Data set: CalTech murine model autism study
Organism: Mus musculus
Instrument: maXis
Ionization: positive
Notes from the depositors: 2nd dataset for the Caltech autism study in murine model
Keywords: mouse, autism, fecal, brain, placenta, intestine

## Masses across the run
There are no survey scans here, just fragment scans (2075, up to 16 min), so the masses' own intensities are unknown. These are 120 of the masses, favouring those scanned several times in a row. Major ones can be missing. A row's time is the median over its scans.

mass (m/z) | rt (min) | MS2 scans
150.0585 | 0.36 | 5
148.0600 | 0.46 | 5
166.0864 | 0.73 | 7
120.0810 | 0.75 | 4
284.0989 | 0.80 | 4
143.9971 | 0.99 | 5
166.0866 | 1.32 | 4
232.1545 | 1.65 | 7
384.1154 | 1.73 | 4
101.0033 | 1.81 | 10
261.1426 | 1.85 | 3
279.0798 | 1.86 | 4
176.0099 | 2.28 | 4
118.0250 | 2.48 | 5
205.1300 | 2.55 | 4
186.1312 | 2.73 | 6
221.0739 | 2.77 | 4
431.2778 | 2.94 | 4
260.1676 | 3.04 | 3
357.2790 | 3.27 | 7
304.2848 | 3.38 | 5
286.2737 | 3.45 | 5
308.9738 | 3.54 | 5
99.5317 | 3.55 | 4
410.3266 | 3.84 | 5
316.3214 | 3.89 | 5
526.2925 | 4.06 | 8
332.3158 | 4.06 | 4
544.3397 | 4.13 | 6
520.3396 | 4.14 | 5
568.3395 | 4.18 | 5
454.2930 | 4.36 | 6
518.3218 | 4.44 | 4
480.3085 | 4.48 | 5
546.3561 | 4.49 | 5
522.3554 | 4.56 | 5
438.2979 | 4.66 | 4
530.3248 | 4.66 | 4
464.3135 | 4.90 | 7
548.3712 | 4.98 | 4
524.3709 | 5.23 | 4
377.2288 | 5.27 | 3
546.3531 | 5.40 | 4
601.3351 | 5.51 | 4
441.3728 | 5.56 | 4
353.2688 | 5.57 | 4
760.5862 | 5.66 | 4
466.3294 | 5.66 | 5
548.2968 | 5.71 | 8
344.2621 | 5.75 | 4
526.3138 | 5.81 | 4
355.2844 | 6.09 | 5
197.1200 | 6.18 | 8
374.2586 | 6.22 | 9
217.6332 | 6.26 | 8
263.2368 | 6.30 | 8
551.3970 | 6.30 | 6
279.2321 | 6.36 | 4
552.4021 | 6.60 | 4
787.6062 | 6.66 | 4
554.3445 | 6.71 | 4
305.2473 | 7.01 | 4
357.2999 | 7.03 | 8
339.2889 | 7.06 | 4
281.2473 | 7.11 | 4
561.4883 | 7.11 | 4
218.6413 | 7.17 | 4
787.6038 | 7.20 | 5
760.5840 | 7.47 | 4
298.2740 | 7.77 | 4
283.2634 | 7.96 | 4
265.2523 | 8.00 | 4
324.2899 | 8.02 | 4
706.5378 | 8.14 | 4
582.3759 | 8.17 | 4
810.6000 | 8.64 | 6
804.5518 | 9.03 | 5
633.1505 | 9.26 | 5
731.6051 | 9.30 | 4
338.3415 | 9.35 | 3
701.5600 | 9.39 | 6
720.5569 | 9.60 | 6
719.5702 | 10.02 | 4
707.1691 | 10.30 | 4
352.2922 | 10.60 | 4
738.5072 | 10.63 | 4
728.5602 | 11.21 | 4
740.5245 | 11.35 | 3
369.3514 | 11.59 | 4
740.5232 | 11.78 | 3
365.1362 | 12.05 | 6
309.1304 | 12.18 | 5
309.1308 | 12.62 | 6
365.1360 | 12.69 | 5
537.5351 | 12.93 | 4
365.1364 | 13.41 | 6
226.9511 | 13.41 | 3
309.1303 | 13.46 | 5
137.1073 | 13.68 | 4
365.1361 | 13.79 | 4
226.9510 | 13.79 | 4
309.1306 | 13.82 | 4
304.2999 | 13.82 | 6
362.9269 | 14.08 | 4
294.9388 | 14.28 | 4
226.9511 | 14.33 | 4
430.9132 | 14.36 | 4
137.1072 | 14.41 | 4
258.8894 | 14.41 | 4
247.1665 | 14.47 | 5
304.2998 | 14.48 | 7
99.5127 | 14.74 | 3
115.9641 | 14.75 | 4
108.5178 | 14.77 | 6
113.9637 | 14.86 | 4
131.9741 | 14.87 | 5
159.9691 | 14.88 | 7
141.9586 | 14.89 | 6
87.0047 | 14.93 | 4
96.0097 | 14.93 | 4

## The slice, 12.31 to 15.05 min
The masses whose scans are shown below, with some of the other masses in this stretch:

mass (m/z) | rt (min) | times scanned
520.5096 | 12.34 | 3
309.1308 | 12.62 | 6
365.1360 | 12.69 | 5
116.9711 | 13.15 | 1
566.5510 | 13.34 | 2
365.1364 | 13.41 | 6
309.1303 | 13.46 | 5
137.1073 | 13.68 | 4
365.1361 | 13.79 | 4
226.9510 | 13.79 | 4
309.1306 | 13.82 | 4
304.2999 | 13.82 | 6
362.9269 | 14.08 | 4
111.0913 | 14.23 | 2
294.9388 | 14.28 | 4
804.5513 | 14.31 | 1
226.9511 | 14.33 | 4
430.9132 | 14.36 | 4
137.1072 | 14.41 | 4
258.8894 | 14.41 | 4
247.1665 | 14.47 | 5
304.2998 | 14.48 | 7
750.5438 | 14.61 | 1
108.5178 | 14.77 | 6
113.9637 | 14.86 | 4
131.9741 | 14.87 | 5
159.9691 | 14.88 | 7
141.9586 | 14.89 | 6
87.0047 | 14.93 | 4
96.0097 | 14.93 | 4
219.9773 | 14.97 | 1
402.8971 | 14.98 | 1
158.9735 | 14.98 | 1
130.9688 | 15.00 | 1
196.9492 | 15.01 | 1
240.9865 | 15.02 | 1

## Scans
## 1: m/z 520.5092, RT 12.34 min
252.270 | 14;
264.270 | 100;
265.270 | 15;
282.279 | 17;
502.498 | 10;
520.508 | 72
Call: Composition C34H66NO2+; not identified further.

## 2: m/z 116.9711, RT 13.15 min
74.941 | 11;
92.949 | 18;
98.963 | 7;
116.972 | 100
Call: Tentative composition C2H3ClNaO2+.

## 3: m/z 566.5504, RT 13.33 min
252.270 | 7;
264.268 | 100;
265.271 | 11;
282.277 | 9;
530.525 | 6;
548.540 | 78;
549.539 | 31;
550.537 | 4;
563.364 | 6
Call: Tentative composition C36H72NO3+. The call may need more than this one scan.
Peaks: 548.540 C36H70NO2+ (H2O lost) | 264.268 C18H34N+

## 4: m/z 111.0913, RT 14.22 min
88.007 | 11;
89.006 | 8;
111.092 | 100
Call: Tentative composition C6H11N2+. This scan alone may not settle the call.

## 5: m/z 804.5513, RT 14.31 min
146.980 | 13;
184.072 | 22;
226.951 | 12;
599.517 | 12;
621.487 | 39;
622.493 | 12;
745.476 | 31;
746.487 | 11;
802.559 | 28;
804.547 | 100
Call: A weak lead: PC 36:4, C44H80NO8P, [M+Na]+.

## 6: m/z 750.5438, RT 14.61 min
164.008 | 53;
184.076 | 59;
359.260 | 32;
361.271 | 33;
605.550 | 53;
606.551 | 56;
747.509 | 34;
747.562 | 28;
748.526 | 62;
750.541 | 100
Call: Tentative composition C43H77NO7P+.

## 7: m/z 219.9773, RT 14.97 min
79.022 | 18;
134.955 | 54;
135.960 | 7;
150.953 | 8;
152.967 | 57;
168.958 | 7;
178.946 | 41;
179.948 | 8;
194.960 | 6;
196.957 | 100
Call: Reads as inorganic or metal-containing ion.

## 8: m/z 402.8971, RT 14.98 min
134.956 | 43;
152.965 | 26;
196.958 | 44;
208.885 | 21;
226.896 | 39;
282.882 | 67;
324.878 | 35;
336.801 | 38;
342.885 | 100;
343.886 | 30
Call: Reads as inorganic or metal-containing ion.

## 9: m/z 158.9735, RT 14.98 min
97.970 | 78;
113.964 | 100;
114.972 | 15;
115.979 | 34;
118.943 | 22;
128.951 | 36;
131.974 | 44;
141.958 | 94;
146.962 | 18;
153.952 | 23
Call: Reads as inorganic or metal-containing ion.

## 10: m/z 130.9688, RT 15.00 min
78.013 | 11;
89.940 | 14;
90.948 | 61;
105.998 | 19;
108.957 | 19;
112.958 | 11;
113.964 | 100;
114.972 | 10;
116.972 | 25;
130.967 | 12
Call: Reads as inorganic or metal-containing ion.

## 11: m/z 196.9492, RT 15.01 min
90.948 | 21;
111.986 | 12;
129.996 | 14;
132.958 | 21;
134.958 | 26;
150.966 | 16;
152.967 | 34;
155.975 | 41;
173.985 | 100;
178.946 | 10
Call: Reads as inorganic or metal-containing ion.

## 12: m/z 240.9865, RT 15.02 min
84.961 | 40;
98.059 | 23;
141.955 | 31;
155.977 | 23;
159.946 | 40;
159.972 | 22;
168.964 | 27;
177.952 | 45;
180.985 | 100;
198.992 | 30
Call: Reads as inorganic or metal-containing ion.

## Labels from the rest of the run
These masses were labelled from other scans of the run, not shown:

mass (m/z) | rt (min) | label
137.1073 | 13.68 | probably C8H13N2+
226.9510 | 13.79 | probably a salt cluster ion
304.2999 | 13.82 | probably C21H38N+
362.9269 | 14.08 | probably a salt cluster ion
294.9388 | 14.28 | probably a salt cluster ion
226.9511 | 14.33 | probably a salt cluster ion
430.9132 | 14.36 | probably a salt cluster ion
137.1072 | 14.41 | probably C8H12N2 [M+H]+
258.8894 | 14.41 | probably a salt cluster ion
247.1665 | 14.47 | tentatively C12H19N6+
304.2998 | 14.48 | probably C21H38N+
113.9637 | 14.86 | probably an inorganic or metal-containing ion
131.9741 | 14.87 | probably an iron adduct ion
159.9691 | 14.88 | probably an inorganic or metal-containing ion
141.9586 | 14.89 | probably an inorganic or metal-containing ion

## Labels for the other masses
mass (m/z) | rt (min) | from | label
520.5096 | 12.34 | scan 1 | probably C34H66NO2+
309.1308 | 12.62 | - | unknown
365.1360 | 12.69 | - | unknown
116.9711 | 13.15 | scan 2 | tentatively C2H3ClNaO2+
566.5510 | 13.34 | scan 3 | tentatively C36H72NO3+
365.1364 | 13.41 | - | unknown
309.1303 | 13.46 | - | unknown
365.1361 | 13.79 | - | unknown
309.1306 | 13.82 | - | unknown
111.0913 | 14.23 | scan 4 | tentatively C6H11N2+
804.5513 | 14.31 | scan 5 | tentatively PC 36:4, C44H80NO8P [M+Na]+
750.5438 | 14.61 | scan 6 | tentatively C43H77NO7P+
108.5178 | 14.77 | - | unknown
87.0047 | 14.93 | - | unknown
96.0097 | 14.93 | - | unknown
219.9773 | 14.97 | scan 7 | probably an inorganic or metal-containing ion
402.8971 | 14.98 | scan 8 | probably an inorganic or metal-containing ion
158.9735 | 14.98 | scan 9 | probably an inorganic or metal-containing ion
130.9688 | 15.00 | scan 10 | probably an inorganic or metal-containing ion
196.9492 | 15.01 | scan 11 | probably an inorganic or metal-containing ion
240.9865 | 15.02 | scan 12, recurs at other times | probably an inorganic or metal-containing ion (perhaps background, or a peak's tail)